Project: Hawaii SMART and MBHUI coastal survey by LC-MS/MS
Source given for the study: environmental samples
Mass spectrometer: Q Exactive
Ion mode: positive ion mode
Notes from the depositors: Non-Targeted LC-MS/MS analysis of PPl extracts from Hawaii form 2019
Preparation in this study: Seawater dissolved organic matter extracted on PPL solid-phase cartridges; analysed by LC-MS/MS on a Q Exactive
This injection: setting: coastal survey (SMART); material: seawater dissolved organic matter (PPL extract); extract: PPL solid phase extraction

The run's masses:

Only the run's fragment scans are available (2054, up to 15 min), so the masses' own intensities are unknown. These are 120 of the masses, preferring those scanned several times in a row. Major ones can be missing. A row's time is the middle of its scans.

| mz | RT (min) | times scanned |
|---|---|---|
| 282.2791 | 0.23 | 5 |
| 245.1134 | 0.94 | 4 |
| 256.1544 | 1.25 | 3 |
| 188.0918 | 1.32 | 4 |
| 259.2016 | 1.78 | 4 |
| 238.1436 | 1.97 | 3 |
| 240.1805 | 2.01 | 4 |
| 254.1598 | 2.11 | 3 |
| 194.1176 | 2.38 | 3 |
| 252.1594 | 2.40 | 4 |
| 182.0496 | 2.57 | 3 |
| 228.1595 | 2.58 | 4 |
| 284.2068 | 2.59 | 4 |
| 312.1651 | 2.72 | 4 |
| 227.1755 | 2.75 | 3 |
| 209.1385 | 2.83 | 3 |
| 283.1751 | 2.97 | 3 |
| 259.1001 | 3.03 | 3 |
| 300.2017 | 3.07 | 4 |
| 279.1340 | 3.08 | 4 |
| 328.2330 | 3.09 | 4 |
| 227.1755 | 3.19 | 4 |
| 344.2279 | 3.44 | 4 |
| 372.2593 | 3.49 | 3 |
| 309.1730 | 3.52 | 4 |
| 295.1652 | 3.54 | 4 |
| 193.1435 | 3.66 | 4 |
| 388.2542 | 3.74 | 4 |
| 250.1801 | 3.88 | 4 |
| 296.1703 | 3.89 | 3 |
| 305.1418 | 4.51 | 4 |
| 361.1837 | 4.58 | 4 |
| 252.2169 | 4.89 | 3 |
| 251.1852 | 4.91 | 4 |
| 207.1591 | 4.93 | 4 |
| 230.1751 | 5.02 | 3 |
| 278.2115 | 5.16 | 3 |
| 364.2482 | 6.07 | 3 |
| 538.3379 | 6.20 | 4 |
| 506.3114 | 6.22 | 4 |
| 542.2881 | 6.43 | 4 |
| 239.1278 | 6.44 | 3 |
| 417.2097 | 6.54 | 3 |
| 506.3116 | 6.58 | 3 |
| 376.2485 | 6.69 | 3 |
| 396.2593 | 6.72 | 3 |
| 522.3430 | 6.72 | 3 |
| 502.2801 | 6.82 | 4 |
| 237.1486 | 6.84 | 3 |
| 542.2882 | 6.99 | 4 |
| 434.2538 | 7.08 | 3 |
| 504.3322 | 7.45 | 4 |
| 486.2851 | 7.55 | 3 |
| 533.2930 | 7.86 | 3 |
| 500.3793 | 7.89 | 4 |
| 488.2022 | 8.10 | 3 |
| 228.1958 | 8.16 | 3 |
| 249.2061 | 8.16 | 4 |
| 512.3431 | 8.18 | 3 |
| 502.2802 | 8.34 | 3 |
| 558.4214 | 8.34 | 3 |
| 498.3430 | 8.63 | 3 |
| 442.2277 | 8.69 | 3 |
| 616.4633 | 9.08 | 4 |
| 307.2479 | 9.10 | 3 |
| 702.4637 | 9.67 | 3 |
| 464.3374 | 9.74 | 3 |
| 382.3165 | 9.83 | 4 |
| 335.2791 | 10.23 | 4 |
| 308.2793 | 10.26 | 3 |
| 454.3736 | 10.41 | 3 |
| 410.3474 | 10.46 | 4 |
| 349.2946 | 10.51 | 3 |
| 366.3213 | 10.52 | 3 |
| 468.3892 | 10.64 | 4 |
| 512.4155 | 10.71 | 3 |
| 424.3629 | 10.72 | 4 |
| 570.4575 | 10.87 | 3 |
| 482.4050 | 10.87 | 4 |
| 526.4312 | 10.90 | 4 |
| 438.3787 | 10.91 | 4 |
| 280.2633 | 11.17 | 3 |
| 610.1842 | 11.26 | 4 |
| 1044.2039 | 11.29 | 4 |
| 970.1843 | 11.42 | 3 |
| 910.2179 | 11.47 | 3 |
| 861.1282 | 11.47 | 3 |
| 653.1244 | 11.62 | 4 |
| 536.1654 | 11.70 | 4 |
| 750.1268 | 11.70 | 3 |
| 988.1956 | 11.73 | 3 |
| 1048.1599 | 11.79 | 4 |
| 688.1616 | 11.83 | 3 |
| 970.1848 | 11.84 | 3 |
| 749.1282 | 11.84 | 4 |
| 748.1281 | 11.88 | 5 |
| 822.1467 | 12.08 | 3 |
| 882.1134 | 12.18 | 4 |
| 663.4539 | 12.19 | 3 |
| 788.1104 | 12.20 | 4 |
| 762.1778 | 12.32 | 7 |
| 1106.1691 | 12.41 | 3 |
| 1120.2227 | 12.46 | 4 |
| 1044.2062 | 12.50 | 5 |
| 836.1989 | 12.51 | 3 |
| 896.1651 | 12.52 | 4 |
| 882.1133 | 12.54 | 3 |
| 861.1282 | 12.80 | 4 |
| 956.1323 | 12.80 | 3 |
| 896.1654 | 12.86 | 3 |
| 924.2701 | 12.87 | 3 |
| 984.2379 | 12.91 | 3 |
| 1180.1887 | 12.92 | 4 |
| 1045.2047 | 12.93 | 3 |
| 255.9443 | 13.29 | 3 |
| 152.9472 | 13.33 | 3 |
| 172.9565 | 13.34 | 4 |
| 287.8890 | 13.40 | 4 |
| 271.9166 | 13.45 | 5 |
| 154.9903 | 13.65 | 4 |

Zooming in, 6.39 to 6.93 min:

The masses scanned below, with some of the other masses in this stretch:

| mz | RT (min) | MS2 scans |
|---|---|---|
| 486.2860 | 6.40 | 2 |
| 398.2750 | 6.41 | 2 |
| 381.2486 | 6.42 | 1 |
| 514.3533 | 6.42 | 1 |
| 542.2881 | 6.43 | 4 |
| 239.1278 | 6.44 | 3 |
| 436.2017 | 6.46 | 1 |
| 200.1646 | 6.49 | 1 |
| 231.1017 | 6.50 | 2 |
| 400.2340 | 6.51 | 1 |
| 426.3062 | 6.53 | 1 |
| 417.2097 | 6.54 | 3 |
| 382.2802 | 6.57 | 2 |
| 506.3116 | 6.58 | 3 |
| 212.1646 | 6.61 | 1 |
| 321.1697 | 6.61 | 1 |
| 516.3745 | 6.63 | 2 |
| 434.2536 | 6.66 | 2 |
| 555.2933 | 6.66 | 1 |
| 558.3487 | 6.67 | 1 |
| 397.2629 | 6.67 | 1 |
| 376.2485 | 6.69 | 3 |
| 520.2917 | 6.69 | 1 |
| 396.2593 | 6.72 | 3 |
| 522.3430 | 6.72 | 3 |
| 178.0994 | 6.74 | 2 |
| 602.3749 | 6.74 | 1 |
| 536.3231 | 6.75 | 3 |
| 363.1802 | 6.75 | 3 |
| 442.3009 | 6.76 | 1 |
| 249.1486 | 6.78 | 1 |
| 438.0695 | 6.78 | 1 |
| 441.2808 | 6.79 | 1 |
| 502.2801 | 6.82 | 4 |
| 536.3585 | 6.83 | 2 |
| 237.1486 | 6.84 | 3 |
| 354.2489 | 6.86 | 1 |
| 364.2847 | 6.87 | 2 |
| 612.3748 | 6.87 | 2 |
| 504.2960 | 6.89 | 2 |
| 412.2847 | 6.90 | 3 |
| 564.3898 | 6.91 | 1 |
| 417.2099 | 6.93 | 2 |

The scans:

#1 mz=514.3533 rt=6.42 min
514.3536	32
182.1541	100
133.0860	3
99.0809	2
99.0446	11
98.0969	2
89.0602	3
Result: Tentative formulas, best first: C31H48NO5+, score 0.87. If C31H48NO5+: assigned product ions: 182.1541 C11H20NO+, 99.0446 C5H7O2+.

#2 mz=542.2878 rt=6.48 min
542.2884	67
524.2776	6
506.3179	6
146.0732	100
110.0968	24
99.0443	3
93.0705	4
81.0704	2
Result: Tentative formulas, best first: C27H45NO8P+, score 0.86. If C27H45NO8P+: assigned ions: 524.2776 C27H43NO7P+, 110.0968 C7H12N+, 93.0705 C7H9+.

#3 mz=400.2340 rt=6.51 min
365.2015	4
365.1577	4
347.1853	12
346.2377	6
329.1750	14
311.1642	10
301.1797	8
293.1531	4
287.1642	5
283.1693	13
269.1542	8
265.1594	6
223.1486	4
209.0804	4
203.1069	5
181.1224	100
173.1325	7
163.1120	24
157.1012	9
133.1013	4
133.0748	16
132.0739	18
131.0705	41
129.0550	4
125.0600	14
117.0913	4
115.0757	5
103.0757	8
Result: C20H34NO7+; most likely C20H30O7 as [M+NH4]+. No structure assigned. A better scan would help confirm this. Estimated probability 0.78.
Annotated peaks: 103.0757 C5H11O2+; 115.0757 C6H11O2+; 117.0913 C6H13O2+; 125.0600 C7H9O2+; 129.0550 C6H9O3+; 131.0705 C6H11O3+; 133.1013 C10H13+; 157.1012 C12H13+; 163.1120 C11H15O+; 173.1325 C13H17+; 181.1224 C11H17O2+; 203.1069 C13H15O2+; 265.1594 C19H21O+; 269.1542 C18H21O2+; 283.1693 C19H23O2+; 287.1642 C18H23O3+; 301.1797 C19H25O3+; 311.1642 C20H23O3+; 329.1750 C20H25O4+; 347.1853 C20H27O5+ (loss of 2 H2O + NH3)

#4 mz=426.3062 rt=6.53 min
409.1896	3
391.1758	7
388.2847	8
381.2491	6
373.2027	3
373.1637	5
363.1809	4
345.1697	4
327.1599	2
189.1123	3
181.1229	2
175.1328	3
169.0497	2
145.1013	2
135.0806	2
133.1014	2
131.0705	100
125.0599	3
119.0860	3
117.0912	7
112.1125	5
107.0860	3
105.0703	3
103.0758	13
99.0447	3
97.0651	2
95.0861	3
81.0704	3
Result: Tentative formulas, best first: C20H44NO8+, score 0.46. Fragments with one fitting formula: 131.0705 C6H11O3+, 117.0912 C6H13O2+, 103.0758 C5H11O2+.

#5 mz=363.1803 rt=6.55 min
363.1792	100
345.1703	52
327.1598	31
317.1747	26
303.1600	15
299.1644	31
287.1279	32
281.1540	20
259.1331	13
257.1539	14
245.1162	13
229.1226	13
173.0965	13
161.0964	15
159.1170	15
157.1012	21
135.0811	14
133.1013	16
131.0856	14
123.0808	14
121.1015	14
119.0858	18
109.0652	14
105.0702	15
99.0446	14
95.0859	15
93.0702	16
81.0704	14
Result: C20H27O6+; most likely C20H26O6 as [M+H]+. No structure assigned. Estimated probability 0.83.
Annotated peaks: 81.0704 C6H9+; 93.0702 C7H9+; 95.0859 C7H11+; 99.0446 C5H7O2+; 105.0702 C8H9+; 109.0652 C7H9O+; 119.0858 C9H11+; 121.1015 C9H13+; 123.0808 C8H11O+; 131.0856 C10H11+; 133.1013 C10H13+; 135.0811 C9H11O+; 157.1012 C12H13+; 159.1170 C12H15+; 161.0964 C11H13O+; 173.0965 C12H13O+ (loss of C8H14O5); 229.1226 C15H17O2+ (loss of C5H10O4); 257.1539 C17H21O2+ (loss of C3H6O4); 259.1331 C16H19O3+ (loss of C4H8O3); 281.1540 C19H21O2+; 287.1279 C17H19O4+ (loss of C3H8O2); 299.1644 C19H23O3+ (loss of CH2O2 + H2O); 303.1600 C18H23O4+ (loss of C2H4O2); 317.1747 C19H25O4+ (loss of CH2O2); 327.1598 C20H23O4+ (loss of 2 H2O); 345.1703 C20H25O5+ (loss of H2O); 363.1792 C20H27O6+ (precursor)

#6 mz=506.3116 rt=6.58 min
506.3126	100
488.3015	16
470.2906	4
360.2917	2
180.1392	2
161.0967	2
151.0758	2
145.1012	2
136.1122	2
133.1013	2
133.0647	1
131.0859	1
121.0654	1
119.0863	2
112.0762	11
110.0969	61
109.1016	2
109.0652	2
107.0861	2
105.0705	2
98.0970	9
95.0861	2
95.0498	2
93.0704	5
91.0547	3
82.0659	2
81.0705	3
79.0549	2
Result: Ion formula probably C28H44NO7+. Estimated probability 0.86.
Annotated peaks: 81.0705 C6H9+; 91.0547 C7H7+; 93.0704 C7H9+; 98.0970 C6H12N+; 110.0969 C7H12N+; 112.0762 C6H10NO+; 470.2906 C28H40NO5+ (loss of 2 H2O); 488.3015 C28H42NO6+ (loss of H2O); 506.3126 C28H44NO7+ (precursor)

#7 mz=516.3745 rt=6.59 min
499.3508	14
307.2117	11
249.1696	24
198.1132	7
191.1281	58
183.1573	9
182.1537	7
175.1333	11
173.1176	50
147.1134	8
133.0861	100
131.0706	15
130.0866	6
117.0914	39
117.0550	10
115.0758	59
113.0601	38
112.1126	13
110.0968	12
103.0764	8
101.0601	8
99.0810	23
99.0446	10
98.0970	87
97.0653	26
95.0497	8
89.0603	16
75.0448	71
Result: Composition C24H54NO10+; not identified further. Estimated probability 0.95.
Annotated peaks: 75.0448 C3H7O2+; 89.0603 C4H9O2+; 95.0497 C6H7O+; 97.0653 C6H9O+; 99.0446 C5H7O2+; 99.0810 C6H11O+; 101.0601 C5H9O2+; 103.0764 C5H11O2+; 113.0601 C6H9O2+; 115.0758 C6H11O2+; 117.0550 C5H9O3+; 117.0914 C6H13O2+; 131.0706 C6H11O3+; 133.0861 C6H13O3+; 173.1176 C9H17O3+; 175.1333 C9H19O3+; 182.1537 C11H20NO+; 191.1281 C9H19O4+; 198.1132 C10H16NO3+; 249.1696 C12H25O5+; 499.3508 C24H51O10+ (loss of NH3)

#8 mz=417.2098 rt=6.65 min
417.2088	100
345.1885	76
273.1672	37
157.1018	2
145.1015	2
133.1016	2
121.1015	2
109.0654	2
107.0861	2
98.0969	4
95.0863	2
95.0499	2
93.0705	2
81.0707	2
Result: C18H34NaO9+; most likely C18H34O9 as [M+Na]+. No structure assigned. Estimated probability 0.91. Class: Carboxylic acids and derivatives.
Annotated peaks: 273.1672 C12H26NaO5+ (loss of C6H8O4); 345.1885 C15H30NaO7+ (loss of C3H4O2); 417.2088 C18H34NaO9+ (precursor)
Structure candidates for C18H34O9 [M+Na]+, most likely first: O=C(O)CCOCCCOCCCOCCCOCCCOCCC(=O)O (in silico), p=15%; C=CCOCCOCCOCCOCCOCCOCCOCCC(=O)O, p=8%; not listed, p=77%

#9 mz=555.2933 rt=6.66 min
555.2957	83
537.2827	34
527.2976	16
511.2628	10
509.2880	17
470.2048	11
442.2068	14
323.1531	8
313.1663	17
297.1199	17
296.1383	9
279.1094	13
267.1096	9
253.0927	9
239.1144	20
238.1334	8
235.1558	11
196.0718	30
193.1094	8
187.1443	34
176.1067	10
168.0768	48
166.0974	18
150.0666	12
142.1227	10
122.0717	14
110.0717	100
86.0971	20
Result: Tentative formulas, best first: C28H39N6O6+, score 0.26. Precursor loses H2O to 537.2827, CH2O2 to 509.2880. Fragments with one fitting formula: 168.0768 C7H10N3O2+, 166.0974 C8H12N3O+, 142.1227 C8H16NO+, 122.0717 C6H8N3+, 110.0717 C5H8N3+, 86.0971 C5H12N+. Possible markers: 110.0717 (histidine immonium), 86.0971 (leucine or isoleucine immonium).

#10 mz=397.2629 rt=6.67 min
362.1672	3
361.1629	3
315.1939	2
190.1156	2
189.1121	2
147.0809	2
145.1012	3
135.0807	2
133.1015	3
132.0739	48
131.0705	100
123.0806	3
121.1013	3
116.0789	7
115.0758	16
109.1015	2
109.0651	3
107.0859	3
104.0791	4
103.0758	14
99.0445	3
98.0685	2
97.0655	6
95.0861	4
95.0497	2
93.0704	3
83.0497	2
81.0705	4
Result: C18H38NO8+; most likely C18H34O8 as [M+NH4]+. No structure assigned. The selected precursor is its M+1 isotope peak. Estimated probability 0.76.

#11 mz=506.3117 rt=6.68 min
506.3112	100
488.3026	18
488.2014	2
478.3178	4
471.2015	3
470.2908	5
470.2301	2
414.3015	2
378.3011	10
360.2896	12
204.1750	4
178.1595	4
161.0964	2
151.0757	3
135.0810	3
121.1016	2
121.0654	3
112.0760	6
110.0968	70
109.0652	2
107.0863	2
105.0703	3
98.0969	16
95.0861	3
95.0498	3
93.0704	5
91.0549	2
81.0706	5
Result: Composition C28H44NO7+; not identified further. Estimated probability 0.99.
Annotated peaks: 81.0706 C6H9+; 93.0704 C7H9+; 98.0969 C6H12N+; 110.0968 C7H12N+; 112.0760 C6H10NO+; 135.0810 C9H11O+; 178.1595 C12H20N+; 204.1750 C14H22N+; 360.2896 C23H38NO2+ (loss of C5H6O5); 378.3011 C23H40NO3+ (loss of C5H4O4); 470.2908 C28H40NO5+ (loss of 2 H2O); 478.3178 C27H44NO6+ (loss of CO); 488.3026 C28H42NO6+ (loss of H2O); 506.3112 C28H44NO7+ (precursor)

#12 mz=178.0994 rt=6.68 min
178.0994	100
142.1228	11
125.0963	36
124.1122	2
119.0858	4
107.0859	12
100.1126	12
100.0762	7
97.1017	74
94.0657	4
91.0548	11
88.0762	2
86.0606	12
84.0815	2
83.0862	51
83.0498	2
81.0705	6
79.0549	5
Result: [M+H]+ of C8H16ClNO; best candidate, uncertain: 8-chlorooctanamide, NC(=O)CCCCCCCCl. Estimated probability 0.64. Class: Fatty Acyls.
Annotated peaks: 79.0549 C6H7+; 81.0705 C6H9+; 83.0862 C6H11+ (loss of C2H6ClNO); 86.0606 C4H8NO+ (loss of C4H9Cl); 97.1017 C7H13+ (loss of CH4ClNO); 100.0762 C5H10NO+ (loss of C3H7Cl); 100.1126 C6H14N+ (loss of C2H3ClO); 142.1228 C8H16NO+ (loss of HCl); 178.0994 C8H17ClNO+ (precursor)
Structure candidates for C8H16ClNO [M+H]+, most likely first: 8-chlorooctanamide, NC(=O)CCCCCCCCl, p=64%; not listed, p=36%

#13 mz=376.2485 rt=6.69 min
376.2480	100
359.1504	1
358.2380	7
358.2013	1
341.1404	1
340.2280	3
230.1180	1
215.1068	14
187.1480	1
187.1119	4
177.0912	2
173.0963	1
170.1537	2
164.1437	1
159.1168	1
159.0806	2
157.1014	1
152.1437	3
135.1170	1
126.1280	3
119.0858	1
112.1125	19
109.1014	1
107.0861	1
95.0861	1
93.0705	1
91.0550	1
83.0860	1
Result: Composition C22H34NO4+; not identified further. Estimated probability 0.99.
Annotated peaks: 91.0550 C7H7+; 93.0705 C7H9+; 95.0861 C7H11+; 107.0861 C8H11+; 112.1125 C7H14N+; 126.1280 C8H16N+; 135.1170 C10H15+; 152.1437 C10H18N+; 159.0806 C11H11O+; 164.1437 C11H18N+; 170.1537 C10H20NO+; 173.0963 C12H13O+; 177.0912 C11H13O2+ (loss of C11H21NO2); 187.1119 C13H15O+ (loss of C9H19NO3); 215.1068 C14H15O2+ (loss of C8H19NO2); 340.2280 C22H30NO2+ (loss of 2 H2O); 358.2380 C22H32NO3+ (loss of H2O); 376.2480 C22H34NO4+ (precursor)

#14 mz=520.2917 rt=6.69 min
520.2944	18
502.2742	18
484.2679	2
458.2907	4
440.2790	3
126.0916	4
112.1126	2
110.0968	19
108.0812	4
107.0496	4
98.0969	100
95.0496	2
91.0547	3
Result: Tentative formulas, best first: C28H42NO8+, score 0.30. Fragments with one fitting formula: 110.0968 C7H12N+, 98.0969 C6H12N+.

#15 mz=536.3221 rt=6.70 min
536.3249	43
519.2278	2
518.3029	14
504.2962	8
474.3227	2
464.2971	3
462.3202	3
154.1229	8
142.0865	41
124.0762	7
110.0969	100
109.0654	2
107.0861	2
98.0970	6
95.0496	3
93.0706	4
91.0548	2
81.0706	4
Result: Tentative formulas, best first: C29H46NO8+, score 0.69. If C29H46NO8+: fragments: 504.2962 C28H42NO7+, 154.1229 C9H16NO+, 93.0706 C7H9+.

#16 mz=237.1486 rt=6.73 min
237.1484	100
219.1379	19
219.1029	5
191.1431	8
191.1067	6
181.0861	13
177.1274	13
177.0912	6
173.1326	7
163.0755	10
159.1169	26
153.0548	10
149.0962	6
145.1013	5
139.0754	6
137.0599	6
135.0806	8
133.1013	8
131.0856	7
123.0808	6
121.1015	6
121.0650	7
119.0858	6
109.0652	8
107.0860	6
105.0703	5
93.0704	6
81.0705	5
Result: C14H21O3+; most likely C14H20O3 as [M+H]+. No structure assigned. Estimated probability 0.89.
Annotated peaks: 81.0705 C6H9+ (loss of C8H12O3); 93.0704 C7H9+ (loss of C7H12O3); 105.0703 C8H9+ (loss of C6H12O3); 107.0860 C8H11+ (loss of C6H10O3); 109.0652 C7H9O+ (loss of C7H12O2); 119.0858 C9H11+ (loss of C5H10O3); 121.0650 C8H9O+ (loss of C6H12O2); 121.1015 C9H13+ (loss of C5H8O3); 123.0808 C8H11O+ (loss of C6H10O2); 131.0856 C10H11+ (loss of C4H10O3); 133.1013 C10H13+ (loss of C4H8O3); 135.0806 C9H11O+ (loss of C5H10O2); 137.0599 C8H9O2+ (loss of C6H12O); 139.0754 C8H11O2+ (loss of C6H10O); 145.1013 C11H13+ (loss of C3H8O3); 149.0962 C10H13O+ (loss of C4H8O2); 153.0548 C8H9O3+ (loss of C6H12); 159.1169 C12H15+ (loss of C2H6O3); 163.0755 C10H11O2+ (loss of C4H10O); 173.1326 C13H17+ (loss of CH2O2 + H2O); 177.0912 C11H13O2+ (loss of C3H8O); 177.1274 C12H17O+ (loss of C2H4O2); 181.0861 C10H13O3+ (loss of C4H8); 191.1067 C12H15O2+ (loss of C2H6O); 191.1431 C13H19O+ (loss of CH2O2); 219.1379 C14H19O2+ (loss of H2O); 237.1484 C14H21O3+ (precursor)

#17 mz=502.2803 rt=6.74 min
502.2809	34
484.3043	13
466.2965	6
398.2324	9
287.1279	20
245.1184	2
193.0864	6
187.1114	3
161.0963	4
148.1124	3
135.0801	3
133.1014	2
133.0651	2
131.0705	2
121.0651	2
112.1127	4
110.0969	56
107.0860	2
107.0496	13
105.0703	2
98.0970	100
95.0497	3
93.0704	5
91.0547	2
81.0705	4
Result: Composition C28H40NO7+; not identified further. Estimated probability 0.95.
Annotated peaks: 93.0704 C7H9+; 98.0970 C6H12N+; 107.0496 C7H7O+; 110.0969 C7H12N+; 193.0864 C11H13O3+; 287.1279 C17H19O4+; 398.2324 C24H32NO4+ (loss of C4H8O3); 502.2809 C28H40NO7+ (precursor)

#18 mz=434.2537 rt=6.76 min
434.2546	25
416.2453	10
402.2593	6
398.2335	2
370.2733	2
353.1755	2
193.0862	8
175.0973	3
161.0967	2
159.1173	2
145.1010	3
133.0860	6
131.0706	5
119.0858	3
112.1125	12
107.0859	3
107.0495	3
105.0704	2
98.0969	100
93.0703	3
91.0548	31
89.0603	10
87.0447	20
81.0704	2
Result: C24H36NO6+; most likely C24H35NO6 as [M+H]+. No structure assigned. Estimated probability 0.84.
Annotated peaks: 87.0447 C4H7O2+; 91.0548 C7H7+; 98.0969 C6H12N+; 112.1125 C7H14N+; 131.0706 C6H11O3+; 193.0862 C11H13O3+; 416.2453 C24H34NO5+ (loss of H2O); 434.2546 C24H36NO6+ (precursor)

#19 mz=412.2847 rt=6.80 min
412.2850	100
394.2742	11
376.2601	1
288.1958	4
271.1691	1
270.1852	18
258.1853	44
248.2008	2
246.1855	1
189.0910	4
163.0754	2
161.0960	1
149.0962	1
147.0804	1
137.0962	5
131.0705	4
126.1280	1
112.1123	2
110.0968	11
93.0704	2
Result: Composition C26H38NO3+; not identified further. Estimated probability 1.00.
Annotated peaks: 93.0704 C7H9+; 110.0968 C7H12N+; 131.0705 C6H11O3+; 137.0962 C9H13O+; 189.0910 C12H13O2+; 258.1853 C17H24NO+ (loss of C9H14O2); 270.1852 C18H24NO+ (loss of C8H14O2); 288.1958 C18H26NO2+ (loss of C8H12O); 394.2742 C26H36NO2+ (loss of H2O); 412.2850 C26H38NO3+ (precursor)

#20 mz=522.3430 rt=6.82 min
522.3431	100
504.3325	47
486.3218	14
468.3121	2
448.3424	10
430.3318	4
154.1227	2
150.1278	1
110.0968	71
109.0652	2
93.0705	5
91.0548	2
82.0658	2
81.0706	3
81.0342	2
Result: Composition C29H48NO7+; not identified further. Estimated probability 1.00.
Annotated peaks: 93.0705 C7H9+; 110.0968 C7H12N+; 430.3318 C27H44NO3+ (loss of C2H4O4); 448.3424 C27H46NO4+ (loss of C2H2O3); 486.3218 C29H44NO5+ (loss of 2 H2O); 504.3325 C29H46NO6+ (loss of H2O); 522.3431 C29H48NO7+ (precursor)

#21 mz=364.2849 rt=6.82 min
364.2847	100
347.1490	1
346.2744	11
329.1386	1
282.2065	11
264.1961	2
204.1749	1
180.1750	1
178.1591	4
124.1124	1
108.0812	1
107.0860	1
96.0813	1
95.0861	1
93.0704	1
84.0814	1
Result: Composition C22H38NO3+; not identified further. Estimated probability 1.00.
Annotated peaks: 84.0814 C5H10N+; 93.0704 C7H9+; 95.0861 C7H11+; 96.0813 C6H10N+; 107.0860 C8H11+; 108.0812 C7H10N+; 124.1124 C8H14N+; 178.1591 C12H20N+ (loss of C10H18O3); 180.1750 C12H22N+ (loss of C10H16O3); 204.1749 C14H22N+ (loss of C8H16O3); 264.1961 C16H26NO2+ (loss of C6H12O); 282.2065 C16H28NO3+ (loss of C6H10); 346.2744 C22H36NO2+ (loss of H2O); 364.2847 C22H38NO3+ (precursor)

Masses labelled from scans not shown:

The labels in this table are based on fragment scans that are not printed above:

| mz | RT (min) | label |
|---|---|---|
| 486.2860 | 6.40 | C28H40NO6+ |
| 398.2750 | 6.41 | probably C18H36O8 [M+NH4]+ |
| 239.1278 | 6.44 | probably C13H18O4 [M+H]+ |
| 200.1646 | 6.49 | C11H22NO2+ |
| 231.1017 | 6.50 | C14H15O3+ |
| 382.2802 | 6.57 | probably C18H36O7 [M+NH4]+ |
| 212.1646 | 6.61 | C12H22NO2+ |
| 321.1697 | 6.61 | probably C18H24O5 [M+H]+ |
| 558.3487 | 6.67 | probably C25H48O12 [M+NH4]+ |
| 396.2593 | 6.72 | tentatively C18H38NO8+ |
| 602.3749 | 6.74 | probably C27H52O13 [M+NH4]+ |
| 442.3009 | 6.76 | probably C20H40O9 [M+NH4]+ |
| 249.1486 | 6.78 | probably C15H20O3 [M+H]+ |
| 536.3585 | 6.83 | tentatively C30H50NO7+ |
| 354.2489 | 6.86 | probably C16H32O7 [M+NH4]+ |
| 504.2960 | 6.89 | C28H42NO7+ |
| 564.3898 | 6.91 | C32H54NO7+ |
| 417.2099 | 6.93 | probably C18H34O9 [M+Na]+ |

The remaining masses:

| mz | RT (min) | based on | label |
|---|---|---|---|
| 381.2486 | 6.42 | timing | probably [M+H]+ of the molecule that gives 398.2750 (C18H36O8) |
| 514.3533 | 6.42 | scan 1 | unknown |
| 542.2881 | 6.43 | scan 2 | unknown |
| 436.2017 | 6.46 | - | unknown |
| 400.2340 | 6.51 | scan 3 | probably C20H30O7 [M+NH4]+ |
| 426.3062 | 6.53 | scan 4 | unknown |
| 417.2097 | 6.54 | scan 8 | probably C18H34O9 [M+Na]+ |
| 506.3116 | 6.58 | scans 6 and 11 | tentatively C28H44NO7+ |
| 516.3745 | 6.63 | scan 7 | C24H54NO10+ |
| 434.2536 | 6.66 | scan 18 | probably C24H35NO6 [M+H]+ |
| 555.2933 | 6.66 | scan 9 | unknown |
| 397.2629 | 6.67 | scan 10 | perhaps an isotope peak of C18H38NO8+ |
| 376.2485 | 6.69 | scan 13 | C22H34NO4+ |
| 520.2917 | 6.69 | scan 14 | unknown |
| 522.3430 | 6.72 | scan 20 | C29H48NO7+ |
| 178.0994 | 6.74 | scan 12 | tentatively 8-chlorooctanamide, C8H16ClNO [M+H]+ |
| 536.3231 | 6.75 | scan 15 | unknown |
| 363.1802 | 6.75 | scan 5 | probably C20H26O6 [M+H]+ |
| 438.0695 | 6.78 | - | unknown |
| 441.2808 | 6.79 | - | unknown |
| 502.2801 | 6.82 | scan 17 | C28H40NO7+ |
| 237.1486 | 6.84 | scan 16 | probably C14H20O3 [M+H]+ |
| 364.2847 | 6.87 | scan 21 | C22H38NO3+ |
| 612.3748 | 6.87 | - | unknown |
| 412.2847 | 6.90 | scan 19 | C26H38NO3+ |

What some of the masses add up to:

- At 6.41 min, 2 masses probably come from one molecule, C18H36O8: 398.2750 [M+NH4]+ and 381.2486 [M+H]+.